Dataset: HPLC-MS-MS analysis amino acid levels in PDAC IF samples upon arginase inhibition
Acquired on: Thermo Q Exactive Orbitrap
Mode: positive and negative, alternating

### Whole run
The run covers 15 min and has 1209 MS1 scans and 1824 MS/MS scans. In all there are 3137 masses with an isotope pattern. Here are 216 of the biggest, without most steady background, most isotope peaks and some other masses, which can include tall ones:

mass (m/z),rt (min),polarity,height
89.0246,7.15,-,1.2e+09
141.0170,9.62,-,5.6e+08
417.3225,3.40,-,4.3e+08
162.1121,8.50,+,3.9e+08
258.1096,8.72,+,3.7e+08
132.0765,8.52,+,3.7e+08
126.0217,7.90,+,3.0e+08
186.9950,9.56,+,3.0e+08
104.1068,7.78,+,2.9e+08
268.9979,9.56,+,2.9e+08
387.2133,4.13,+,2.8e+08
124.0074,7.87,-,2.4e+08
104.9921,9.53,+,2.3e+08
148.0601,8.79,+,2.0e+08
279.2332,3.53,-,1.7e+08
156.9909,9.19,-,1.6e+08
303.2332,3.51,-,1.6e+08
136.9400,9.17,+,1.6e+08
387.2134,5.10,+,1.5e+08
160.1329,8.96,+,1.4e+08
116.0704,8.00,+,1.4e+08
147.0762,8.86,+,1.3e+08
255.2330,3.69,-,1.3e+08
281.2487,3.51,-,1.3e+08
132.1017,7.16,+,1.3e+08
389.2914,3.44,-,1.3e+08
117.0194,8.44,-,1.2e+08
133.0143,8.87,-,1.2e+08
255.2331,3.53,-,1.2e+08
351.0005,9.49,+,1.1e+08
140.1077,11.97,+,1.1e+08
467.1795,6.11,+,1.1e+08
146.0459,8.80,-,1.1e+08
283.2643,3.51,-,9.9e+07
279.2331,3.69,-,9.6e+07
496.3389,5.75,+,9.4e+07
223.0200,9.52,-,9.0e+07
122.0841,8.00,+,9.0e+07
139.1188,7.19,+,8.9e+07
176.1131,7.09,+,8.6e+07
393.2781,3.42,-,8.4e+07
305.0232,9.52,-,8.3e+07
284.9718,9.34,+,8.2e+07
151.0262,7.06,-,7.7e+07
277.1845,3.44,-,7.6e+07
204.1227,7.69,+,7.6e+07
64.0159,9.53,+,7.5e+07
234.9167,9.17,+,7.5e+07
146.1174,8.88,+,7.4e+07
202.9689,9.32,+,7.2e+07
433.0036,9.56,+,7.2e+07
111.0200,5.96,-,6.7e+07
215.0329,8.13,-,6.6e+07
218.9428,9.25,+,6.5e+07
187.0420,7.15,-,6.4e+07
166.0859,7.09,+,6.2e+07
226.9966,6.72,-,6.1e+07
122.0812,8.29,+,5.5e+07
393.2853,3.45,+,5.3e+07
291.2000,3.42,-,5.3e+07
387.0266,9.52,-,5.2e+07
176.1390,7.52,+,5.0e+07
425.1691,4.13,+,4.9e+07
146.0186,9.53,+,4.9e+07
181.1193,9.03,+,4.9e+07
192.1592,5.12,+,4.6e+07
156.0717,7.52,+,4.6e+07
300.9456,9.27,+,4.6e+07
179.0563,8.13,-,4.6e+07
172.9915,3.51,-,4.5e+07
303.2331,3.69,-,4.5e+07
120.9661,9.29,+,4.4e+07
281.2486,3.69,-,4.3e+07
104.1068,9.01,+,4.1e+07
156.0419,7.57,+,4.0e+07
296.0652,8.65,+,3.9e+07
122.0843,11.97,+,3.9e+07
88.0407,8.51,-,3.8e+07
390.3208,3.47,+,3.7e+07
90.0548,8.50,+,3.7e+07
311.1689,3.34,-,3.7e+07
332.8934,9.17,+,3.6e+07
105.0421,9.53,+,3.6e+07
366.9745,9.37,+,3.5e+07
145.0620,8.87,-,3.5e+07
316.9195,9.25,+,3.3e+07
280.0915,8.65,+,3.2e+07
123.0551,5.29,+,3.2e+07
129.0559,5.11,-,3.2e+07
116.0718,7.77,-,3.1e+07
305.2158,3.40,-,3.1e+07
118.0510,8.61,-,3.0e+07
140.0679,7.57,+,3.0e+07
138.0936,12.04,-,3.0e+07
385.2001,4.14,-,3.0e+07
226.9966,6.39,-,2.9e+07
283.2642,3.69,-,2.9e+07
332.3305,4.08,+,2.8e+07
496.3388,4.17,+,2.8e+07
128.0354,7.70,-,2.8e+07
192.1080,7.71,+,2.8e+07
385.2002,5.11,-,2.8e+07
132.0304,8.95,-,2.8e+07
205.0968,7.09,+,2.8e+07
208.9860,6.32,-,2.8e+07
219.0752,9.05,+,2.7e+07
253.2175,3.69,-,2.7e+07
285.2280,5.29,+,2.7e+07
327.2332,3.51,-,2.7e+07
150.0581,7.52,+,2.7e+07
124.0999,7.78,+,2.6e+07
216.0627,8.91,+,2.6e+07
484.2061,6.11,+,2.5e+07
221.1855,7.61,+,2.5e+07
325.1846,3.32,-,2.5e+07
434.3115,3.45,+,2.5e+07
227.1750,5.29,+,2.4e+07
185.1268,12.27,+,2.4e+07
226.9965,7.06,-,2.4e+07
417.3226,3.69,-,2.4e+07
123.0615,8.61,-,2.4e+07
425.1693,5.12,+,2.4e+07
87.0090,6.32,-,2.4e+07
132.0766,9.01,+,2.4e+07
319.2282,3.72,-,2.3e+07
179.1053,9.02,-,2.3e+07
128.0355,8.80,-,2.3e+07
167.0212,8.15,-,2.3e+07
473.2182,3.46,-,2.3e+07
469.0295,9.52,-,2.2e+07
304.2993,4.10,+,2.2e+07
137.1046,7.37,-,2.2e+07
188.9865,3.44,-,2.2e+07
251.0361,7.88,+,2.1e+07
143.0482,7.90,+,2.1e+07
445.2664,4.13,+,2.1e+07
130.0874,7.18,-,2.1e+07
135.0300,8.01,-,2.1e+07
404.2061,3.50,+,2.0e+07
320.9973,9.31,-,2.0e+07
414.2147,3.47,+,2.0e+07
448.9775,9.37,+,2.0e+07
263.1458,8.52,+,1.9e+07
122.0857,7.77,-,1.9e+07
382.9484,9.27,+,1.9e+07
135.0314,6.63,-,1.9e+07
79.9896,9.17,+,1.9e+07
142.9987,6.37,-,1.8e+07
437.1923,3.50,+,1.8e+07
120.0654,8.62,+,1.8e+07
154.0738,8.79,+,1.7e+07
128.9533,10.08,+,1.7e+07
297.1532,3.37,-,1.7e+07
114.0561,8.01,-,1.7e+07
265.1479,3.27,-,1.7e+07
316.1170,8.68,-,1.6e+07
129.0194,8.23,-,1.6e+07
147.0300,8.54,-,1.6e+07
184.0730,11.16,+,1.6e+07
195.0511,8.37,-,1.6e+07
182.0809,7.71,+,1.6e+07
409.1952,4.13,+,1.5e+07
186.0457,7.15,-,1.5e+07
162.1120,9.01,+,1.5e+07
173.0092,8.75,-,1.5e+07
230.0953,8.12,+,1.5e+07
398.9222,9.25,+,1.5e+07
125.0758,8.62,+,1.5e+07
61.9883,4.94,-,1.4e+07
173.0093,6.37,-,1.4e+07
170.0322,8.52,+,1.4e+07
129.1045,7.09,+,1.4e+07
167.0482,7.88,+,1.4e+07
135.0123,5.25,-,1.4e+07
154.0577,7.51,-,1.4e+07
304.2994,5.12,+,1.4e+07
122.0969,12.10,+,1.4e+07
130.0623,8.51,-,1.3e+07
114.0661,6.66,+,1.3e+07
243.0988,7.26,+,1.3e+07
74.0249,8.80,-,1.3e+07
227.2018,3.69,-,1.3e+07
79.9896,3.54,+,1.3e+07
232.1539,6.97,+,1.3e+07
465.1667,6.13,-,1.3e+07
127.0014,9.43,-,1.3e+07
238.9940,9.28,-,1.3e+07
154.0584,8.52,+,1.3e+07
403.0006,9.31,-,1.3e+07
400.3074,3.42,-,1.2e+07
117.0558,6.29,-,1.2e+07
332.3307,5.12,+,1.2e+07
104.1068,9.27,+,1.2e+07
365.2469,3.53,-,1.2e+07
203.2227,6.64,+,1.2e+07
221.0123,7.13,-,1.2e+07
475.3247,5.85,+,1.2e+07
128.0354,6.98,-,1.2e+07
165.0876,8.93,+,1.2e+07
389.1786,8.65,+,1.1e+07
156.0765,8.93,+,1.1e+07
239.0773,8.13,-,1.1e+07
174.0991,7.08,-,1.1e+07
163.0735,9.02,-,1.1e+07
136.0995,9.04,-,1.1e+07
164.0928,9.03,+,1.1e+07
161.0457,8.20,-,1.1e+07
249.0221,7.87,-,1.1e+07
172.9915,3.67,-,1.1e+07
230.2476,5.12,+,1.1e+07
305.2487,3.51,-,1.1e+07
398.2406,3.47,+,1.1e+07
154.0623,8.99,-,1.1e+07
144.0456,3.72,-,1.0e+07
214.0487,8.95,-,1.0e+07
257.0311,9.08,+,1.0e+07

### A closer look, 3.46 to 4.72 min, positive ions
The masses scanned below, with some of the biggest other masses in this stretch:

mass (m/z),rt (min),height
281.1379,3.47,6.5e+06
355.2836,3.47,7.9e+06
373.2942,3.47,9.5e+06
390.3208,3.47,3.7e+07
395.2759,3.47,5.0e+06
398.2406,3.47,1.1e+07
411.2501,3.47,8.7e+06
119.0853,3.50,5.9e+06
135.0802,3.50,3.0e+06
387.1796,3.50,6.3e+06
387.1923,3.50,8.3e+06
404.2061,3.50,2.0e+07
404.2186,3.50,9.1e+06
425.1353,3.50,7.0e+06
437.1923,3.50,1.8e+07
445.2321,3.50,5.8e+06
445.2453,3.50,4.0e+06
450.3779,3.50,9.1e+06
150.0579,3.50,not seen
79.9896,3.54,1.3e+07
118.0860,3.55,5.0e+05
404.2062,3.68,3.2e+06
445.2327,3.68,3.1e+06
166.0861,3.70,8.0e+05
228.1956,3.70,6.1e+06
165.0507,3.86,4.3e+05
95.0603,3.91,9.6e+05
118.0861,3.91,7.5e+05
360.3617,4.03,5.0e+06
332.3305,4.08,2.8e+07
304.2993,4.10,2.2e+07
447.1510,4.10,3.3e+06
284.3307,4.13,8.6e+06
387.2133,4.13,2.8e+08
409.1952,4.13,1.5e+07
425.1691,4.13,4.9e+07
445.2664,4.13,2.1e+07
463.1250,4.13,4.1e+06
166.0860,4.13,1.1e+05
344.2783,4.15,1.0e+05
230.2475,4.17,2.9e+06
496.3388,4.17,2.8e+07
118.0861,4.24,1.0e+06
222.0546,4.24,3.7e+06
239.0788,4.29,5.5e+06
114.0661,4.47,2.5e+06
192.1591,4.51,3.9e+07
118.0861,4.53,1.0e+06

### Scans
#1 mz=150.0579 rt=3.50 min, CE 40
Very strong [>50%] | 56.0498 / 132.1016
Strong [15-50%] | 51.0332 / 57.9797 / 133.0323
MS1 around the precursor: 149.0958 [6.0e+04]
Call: Best ion formula, uncertain: C5H12NO2S+.

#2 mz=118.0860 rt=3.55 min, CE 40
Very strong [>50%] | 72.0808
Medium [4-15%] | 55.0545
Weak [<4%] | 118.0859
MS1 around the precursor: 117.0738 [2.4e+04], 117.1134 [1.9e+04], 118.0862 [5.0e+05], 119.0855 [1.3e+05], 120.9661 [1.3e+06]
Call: Ion formula C5H12NO2+; adduct and structure open. Estimated probability 1.00. Class: Carboxylic acids and derivatives.
Peaks:
m/z 55.0545 C4H7+
m/z 72.0808 C4H10N+
m/z 118.0859 C5H12NO2+ (precursor)

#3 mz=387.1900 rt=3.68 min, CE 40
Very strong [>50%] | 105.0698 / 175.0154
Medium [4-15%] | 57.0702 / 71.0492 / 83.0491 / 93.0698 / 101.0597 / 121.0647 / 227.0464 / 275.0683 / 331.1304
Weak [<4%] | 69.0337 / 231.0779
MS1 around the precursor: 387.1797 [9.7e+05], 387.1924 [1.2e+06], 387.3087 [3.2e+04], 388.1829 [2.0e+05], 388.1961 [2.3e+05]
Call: By mass alone: 121.0647 C8H9O+, 105.0698 C8H9+, 101.0597 C5H9O2+, 83.0491 C5H7O+, 71.0492 C4H7O+, 57.0702 C4H9+.

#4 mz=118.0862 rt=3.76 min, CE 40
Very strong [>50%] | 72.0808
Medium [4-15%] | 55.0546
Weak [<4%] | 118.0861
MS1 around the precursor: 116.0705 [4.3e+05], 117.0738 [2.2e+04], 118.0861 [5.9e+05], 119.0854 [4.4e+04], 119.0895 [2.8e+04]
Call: Ion formula C5H12NO2+; adduct and structure open. Estimated probability 1.00.
Peaks:
m/z 55.0546 C4H7+
m/z 72.0808 C4H10N+
m/z 118.0861 C5H12NO2+ (precursor)

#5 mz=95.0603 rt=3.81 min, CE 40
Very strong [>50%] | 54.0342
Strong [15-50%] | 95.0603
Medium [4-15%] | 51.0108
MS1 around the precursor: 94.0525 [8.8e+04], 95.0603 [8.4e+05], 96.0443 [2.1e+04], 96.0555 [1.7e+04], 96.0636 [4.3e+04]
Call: Ion formula C5H7N2+; adduct and structure open. A better scan would help confirm this. Estimated probability 0.98.
Peaks:
m/z 54.0342 C3H4N+
m/z 95.0603 C5H7N2+ (precursor)

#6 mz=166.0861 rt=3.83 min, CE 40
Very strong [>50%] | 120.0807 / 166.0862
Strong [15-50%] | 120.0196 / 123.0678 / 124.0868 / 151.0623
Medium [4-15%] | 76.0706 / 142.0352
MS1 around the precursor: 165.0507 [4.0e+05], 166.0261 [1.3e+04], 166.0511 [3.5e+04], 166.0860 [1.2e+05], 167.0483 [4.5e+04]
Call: Ion C9H12NO2+, likely [M+H]+ of C9H11NO2; structure open. Estimated probability 0.95.
Possible structures for C9H11NO2 [M+H]+ (probability):
Phenylalanine, NC(Cc1ccccc1)C(=O)O (0.17)
something else (0.83)
Peaks:
m/z 120.0196 C7H4O2+•
m/z 120.0807 C8H10N+
m/z 123.0678 C7H9NO+•
m/z 151.0623 C8H9NO2+•
m/z 166.0862 C9H12NO2+ (precursor)

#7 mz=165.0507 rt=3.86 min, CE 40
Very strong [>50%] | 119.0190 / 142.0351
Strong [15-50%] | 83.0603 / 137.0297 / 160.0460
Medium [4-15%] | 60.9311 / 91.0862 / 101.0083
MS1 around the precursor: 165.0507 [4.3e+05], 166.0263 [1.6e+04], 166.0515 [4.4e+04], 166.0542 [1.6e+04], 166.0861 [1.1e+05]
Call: Reads as magnesium adduct ion (MgC6H9N2O2+). Estimated probability 0.76.

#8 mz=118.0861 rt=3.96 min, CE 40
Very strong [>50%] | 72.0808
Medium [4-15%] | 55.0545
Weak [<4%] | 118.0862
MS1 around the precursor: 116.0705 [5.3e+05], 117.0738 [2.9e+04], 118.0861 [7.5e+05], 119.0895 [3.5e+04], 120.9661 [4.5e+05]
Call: Ion formula C5H12NO2+; adduct and structure open. Estimated probability 1.00.
Peaks:
m/z 55.0545 C4H7+
m/z 72.0808 C4H10N+
m/z 118.0862 C5H12NO2+ (precursor)

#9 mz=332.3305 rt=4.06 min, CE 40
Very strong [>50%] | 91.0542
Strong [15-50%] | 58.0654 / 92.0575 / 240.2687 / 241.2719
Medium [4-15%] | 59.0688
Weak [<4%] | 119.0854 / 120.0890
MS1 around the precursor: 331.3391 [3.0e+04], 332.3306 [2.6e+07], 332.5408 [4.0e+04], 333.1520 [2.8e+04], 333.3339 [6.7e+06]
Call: [M]+ of C23H42N: Benzyl-dimethyl-tetradecylammonium, CCCCCCCCCCCCCC[N+](C)(C)Cc1ccccc1, or an isomer much like it. Estimated probability 0.95. Class: Benzene and substituted derivatives.
Peaks:
m/z 58.0654 C3H8N+
m/z 91.0542 C7H7+
m/z 240.2687 C16H34N+

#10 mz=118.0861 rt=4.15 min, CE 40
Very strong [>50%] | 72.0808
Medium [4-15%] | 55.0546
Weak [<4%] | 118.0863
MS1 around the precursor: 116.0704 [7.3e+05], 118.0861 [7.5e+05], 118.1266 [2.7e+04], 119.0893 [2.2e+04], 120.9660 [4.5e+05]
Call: Ion formula C5H12NO2+; adduct and structure open. Estimated probability 1.00.
Peaks:
m/z 55.0546 C4H7+
m/z 72.0808 C4H10N+
m/z 118.0863 C5H12NO2+ (precursor)

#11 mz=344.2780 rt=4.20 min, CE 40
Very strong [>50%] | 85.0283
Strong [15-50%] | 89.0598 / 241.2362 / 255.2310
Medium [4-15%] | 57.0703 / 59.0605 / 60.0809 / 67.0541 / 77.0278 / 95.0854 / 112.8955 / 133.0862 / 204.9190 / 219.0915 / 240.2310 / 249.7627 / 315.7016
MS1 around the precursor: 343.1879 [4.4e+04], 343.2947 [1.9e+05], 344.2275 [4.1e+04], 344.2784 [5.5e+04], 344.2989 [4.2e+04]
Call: Best ion formula, uncertain: C19H38NO4+. Estimated probability 0.87. Class: Fatty Acyls. The spectrum may be mixed.
Peaks:
m/z 57.0703 C4H9+
m/z 60.0809 C3H10N+
m/z 67.0541 C5H7+
m/z 85.0283 C4H5O2+
m/z 95.0854 C7H11+
m/z 255.2310 C16H31O2+

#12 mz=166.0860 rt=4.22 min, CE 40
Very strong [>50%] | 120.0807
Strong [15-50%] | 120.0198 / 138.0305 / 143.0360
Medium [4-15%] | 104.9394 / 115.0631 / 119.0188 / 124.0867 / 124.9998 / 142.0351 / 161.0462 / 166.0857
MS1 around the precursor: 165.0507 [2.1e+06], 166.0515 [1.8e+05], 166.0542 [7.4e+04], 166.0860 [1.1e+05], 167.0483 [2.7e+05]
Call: Ion C9H12NO2+, likely [M+H]+ of C9H11NO2; structure open. Estimated probability 0.95.
Possible structures for C9H11NO2 [M+H]+ (probability):
Phenylalanine, NC(Cc1ccccc1)C(=O)O (0.15)
something else (0.85)
Peaks:
m/z 120.0198 C7H4O2+•
m/z 120.0807 C8H10N+
m/z 166.0857 C9H12NO2+ (precursor)

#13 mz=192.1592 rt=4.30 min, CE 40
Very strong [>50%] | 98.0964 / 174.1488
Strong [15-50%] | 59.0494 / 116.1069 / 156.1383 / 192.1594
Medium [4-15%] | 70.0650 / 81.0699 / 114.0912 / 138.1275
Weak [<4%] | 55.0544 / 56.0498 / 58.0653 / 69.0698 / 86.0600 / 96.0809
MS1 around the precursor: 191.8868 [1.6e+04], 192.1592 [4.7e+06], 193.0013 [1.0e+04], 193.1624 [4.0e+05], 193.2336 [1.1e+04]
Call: [M+H]+, C9H21NO3, CC(O)CN(CC(C)O)CC(C)O, Triisopropanolamine [level 2].
Peaks:
m/z 59.0494 C3H7O+
m/z 81.0699 C6H9+
m/z 96.0809 C6H10N+
m/z 98.0964 C6H12N+
m/z 114.0912 C6H12NO+
m/z 116.1069 C6H14NO+
m/z 138.1275 C9H16N+
m/z 156.1383 C9H18NO+
m/z 174.1488 C9H20NO2+
m/z 192.1594 C9H22NO3+ (precursor)

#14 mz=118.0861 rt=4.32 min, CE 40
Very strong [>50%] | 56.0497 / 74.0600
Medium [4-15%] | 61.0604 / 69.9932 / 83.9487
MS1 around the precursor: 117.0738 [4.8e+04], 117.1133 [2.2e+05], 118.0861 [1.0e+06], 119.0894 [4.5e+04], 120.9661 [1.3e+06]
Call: Ion formula C5H12NO2+; adduct and structure open. Estimated probability 0.99.
Peaks:
m/z 56.0497 C3H6N+
m/z 74.0600 C3H8NO+

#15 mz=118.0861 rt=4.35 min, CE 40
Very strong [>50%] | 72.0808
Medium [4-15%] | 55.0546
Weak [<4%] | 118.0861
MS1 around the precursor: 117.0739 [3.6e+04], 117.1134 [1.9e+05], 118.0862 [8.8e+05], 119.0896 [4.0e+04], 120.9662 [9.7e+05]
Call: Ion formula C5H12NO2+; adduct and structure open. Estimated probability 1.00. Class: Carboxylic acids and derivatives.
Peaks:
m/z 55.0546 C4H7+
m/z 72.0808 C4H10N+
m/z 118.0861 C5H12NO2+ (precursor)

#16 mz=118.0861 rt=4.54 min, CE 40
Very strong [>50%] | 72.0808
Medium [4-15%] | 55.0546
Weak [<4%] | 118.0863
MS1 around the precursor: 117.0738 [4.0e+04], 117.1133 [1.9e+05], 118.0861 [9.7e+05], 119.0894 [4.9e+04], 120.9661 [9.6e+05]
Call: Ion formula C5H12NO2+; adduct and structure open. Estimated probability 1.00.
Peaks:
m/z 55.0546 C4H7+
m/z 72.0808 C4H10N+
m/z 118.0863 C5H12NO2+ (precursor)

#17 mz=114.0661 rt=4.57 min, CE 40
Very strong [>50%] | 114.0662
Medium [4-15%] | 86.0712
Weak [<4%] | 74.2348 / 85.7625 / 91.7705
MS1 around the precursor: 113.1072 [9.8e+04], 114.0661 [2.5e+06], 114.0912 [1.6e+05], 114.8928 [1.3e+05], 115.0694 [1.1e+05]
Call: Ion C4H8N3O+, likely [M+H]+ of C4H7N3O; structure open. A better scan would help confirm this. Estimated probability 0.83.
Possible structures for C4H7N3O [M+H]+ (probability):
Creatinine, Cn1cc(O)nc1N (0.23)
something else (0.77)
Peaks:
m/z 86.0712 C3H8N3+
m/z 114.0662 C4H8N3O+ (precursor)

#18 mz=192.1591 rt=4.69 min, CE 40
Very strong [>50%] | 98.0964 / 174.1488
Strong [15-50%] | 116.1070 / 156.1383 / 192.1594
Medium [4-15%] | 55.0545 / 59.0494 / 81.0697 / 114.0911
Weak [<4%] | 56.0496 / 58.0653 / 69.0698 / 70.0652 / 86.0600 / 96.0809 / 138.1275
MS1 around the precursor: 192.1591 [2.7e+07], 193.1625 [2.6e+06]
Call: Level 2: Triisopropanolamine | C9H21NO3 | [M+H]+ | CC(O)CN(CC(C)O)CC(C)O.
Peaks:
m/z 59.0494 C3H7O+
m/z 81.0697 C6H9+
m/z 96.0809 C6H10N+
m/z 98.0964 C6H12N+
m/z 114.0911 C6H12NO+
m/z 116.1070 C6H14NO+
m/z 138.1275 C9H16N+
m/z 156.1383 C9H18NO+
m/z 174.1488 C9H20NO2+
m/z 192.1594 C9H22NO3+ (precursor)

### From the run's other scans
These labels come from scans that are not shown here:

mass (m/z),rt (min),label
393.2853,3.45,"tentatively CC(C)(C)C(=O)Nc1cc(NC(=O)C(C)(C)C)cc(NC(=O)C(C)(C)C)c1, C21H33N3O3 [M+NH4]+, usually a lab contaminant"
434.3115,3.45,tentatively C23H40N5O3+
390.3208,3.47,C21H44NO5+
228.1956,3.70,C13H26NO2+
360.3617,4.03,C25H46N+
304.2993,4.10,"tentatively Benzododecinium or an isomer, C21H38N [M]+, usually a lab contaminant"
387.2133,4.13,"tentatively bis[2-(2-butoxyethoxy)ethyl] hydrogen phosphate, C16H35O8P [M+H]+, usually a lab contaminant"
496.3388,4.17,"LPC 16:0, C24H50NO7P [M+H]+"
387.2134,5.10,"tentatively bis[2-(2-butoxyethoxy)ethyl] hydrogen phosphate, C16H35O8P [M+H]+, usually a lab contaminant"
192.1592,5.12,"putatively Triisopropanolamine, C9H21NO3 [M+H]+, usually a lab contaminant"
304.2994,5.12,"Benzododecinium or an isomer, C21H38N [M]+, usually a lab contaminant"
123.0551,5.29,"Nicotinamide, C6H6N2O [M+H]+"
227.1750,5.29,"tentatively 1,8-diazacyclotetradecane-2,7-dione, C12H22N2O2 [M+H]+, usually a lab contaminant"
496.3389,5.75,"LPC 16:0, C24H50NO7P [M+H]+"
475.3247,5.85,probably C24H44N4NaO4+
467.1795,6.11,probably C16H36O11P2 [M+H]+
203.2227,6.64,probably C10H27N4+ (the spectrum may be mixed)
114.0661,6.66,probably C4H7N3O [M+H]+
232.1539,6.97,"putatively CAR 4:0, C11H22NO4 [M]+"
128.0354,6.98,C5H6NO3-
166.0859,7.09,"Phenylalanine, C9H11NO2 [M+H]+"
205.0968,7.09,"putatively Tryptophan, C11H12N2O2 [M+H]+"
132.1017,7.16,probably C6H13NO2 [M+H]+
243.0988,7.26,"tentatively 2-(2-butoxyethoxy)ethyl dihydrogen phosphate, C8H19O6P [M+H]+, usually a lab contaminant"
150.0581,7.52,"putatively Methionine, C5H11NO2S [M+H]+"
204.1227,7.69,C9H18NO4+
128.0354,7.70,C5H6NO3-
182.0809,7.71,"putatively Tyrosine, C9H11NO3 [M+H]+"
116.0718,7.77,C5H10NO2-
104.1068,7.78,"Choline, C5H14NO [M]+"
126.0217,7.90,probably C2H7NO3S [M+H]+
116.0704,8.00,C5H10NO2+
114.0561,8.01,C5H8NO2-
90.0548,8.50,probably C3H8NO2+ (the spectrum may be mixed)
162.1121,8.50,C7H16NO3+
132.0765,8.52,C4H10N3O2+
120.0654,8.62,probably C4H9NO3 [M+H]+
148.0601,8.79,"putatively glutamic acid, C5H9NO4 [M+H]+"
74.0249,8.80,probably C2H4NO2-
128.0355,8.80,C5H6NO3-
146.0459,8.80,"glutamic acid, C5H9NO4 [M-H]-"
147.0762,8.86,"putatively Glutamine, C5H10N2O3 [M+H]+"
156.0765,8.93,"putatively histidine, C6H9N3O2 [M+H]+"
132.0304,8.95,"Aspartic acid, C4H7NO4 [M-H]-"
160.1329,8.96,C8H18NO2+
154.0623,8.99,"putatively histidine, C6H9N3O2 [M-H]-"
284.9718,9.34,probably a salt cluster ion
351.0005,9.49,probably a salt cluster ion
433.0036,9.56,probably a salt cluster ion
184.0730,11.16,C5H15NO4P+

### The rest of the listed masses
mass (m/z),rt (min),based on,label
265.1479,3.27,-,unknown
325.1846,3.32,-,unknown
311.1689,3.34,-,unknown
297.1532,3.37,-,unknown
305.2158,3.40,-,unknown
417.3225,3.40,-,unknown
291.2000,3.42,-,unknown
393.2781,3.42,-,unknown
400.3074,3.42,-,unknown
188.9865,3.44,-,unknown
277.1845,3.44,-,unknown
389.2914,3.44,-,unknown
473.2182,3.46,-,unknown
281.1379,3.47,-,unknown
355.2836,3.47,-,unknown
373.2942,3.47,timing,probably [M+H]+ of the molecule that gives 390.3208 (C21H40O5)
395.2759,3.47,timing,probably [M+Na]+ of the molecule that gives 390.3208 (C21H40O5)
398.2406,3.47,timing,"probably [M+Na]+ of the molecule that gives 393.2853 (C21H33N3O3), usually a lab contaminant"
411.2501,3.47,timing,probably [M+K]+ of the molecule that gives 390.3208 (C21H40O5)
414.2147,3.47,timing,"probably [M+K]+ of the molecule that gives 393.2853 (C21H33N3O3), usually a lab contaminant"
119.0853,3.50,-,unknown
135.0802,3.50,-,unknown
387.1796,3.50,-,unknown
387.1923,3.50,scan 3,unknown
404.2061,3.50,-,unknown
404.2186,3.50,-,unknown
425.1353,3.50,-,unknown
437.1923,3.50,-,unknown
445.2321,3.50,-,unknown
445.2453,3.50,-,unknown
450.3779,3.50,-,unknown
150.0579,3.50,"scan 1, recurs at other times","tentatively C5H12NO2S+ (not in the survey scan, so doubtful) (perhaps background, or a peak's tail)"
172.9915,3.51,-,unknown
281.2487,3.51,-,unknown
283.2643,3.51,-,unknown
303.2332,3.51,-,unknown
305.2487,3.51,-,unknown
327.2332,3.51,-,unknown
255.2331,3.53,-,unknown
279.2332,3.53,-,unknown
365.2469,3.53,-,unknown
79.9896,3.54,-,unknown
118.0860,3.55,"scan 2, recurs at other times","C5H12NO2+ (perhaps background, or a peak's tail)"
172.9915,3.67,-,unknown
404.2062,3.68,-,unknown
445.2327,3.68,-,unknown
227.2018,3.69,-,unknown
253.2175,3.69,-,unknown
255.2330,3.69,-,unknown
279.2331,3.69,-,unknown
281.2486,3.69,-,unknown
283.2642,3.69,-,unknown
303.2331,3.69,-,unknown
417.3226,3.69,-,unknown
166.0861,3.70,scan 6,probably C9H11NO2 [M+H]+
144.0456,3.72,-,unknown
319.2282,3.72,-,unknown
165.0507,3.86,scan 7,probably a magnesium adduct ion
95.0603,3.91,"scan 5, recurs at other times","probably C5H7N2+ (perhaps background, or a peak's tail)"
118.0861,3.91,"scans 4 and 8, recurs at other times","C5H12NO2+ (perhaps background, or a peak's tail)"
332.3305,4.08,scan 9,"Benzyl-dimethyl-tetradecylammonium or an isomer, C23H42N [M]+, usually a lab contaminant"
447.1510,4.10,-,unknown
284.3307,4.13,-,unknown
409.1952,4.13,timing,"probably [M+Na]+ of the molecule that gives 387.2133 (C16H35O8P), usually a lab contaminant"
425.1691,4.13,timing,"probably [M+K]+ of the molecule that gives 387.2133 (C16H35O8P), usually a lab contaminant"
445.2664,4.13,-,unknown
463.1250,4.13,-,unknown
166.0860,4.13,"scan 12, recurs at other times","probably C9H11NO2 [M+H]+ (perhaps background, or a peak's tail)"
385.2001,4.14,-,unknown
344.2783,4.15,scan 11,tentatively C19H38NO4+ (the spectrum may be mixed)
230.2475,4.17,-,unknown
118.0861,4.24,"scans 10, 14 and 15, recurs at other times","C5H12NO2+ (perhaps background, or a peak's tail)"
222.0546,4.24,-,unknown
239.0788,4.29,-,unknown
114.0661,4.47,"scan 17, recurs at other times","probably C4H7N3O [M+H]+ (perhaps background, or a peak's tail)"
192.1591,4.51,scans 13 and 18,"putatively Triisopropanolamine, C9H21NO3 [M+H]+, usually a lab contaminant"
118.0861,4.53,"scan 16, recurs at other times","C5H12NO2+ (perhaps background, or a peak's tail)"
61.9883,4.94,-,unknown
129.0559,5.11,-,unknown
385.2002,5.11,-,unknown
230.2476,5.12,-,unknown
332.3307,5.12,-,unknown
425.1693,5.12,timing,"probably [M+K]+ of the molecule that gives 387.2134 (C16H35O8P), usually a lab contaminant"
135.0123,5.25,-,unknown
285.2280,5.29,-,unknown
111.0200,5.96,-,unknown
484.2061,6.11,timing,probably [M+NH4]+ of the molecule that gives 467.1795 (C16H36O11P2)
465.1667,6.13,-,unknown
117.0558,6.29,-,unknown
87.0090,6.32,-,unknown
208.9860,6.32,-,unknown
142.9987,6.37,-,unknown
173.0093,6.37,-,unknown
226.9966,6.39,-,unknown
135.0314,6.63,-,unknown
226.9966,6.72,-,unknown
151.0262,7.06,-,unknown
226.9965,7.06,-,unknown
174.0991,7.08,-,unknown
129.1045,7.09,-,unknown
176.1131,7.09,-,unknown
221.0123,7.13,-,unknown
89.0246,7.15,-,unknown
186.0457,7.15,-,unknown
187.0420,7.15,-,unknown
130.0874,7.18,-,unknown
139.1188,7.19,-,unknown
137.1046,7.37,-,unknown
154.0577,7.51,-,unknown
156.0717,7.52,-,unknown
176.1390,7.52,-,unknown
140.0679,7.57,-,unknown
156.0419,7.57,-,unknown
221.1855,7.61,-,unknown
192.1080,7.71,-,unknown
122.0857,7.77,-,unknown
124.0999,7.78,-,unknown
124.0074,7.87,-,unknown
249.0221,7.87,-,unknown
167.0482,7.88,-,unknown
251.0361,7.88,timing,probably [2M+H]+ of the molecule that gives 126.0217 (C2H7NO3S)
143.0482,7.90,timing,probably [M+NH4]+ of the molecule that gives 126.0217 (C2H7NO3S)
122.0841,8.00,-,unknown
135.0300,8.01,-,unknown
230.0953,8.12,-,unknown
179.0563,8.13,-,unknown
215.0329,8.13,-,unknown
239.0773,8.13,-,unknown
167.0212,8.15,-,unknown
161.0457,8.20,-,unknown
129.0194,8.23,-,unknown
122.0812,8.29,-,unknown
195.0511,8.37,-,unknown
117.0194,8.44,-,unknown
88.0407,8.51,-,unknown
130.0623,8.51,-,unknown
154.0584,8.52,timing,probably [M+Na]+ of the molecule that gives 132.0765 (C4H9N3O2)
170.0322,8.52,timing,probably [M+K]+ of the molecule that gives 132.0765 (C4H9N3O2)
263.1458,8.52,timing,probably [2M+H]+ of the molecule that gives 132.0765 (C4H9N3O2)
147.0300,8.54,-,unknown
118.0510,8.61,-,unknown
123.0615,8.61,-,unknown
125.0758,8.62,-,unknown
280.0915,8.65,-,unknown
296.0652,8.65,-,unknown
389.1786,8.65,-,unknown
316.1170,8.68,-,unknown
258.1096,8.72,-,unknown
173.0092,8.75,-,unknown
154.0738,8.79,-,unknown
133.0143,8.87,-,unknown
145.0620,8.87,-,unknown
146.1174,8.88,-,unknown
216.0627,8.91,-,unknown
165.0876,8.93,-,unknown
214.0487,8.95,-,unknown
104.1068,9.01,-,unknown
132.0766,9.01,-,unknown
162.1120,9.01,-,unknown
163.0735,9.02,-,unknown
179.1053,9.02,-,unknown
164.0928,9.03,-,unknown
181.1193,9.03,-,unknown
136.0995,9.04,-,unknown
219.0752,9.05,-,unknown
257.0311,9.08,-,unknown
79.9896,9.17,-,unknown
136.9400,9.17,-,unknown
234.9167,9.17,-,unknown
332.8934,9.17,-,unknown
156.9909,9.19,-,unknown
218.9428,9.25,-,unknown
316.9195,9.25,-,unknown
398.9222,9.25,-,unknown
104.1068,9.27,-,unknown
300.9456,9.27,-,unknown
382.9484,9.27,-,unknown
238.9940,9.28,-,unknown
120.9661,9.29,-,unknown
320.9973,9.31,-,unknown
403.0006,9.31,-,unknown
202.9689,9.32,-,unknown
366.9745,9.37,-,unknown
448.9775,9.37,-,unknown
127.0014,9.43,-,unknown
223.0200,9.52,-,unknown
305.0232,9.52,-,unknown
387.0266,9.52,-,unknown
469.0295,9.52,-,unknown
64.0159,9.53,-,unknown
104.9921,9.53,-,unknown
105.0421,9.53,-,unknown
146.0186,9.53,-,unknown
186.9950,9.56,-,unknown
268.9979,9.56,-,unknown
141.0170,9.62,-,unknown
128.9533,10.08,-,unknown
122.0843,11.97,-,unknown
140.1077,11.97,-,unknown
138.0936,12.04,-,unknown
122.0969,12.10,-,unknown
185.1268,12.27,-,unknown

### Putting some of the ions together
- At 3.45 min, 3 masses probably come from one molecule, tentatively CC(C)(C)C(=O)Nc1cc(NC(=O)C(C)(C)C)cc(NC(=O)C(C)(C)C)c1 (C21H33N3O3), usually a lab contaminant: 393.2853 [M+NH4]+, 398.2406 [M+Na]+ and 414.2147 [M+K]+.
- At 3.47 min, 4 masses probably come from one molecule, C21H40O5: 390.3208 [M+NH4]+, 373.2942 [M+H]+, 395.2759 [M+Na]+ and 411.2501 [M+K]+.
- At 4.13 min, 3 masses probably come from one molecule, tentatively bis[2-(2-butoxyethoxy)ethyl] hydrogen phosphate (C16H35O8P), usually a lab contaminant: 387.2133 [M+H]+, 409.1952 [M+Na]+ and 425.1691 [M+K]+.
- At 5.10 min, 2 masses probably come from one molecule, tentatively bis[2-(2-butoxyethoxy)ethyl] hydrogen phosphate (C16H35O8P), usually a lab contaminant: 387.2134 [M+H]+ and 425.1693 [M+K]+.
- At 6.11 min, 2 masses probably come from one molecule, C16H36O11P2: 467.1795 [M+H]+ and 484.2061 [M+NH4]+.
- At 7.90 min, 3 masses probably come from one molecule, C2H7NO3S: 126.0217 [M+H]+, 143.0482 [M+NH4]+ and 251.0361 [2M+H]+.
- At 8.52 min, 4 masses probably come from one molecule, C4H9N3O2: 132.0765 [M+H]+, 154.0584 [M+Na]+, 170.0322 [M+K]+ and 263.1458 [2M+H]+.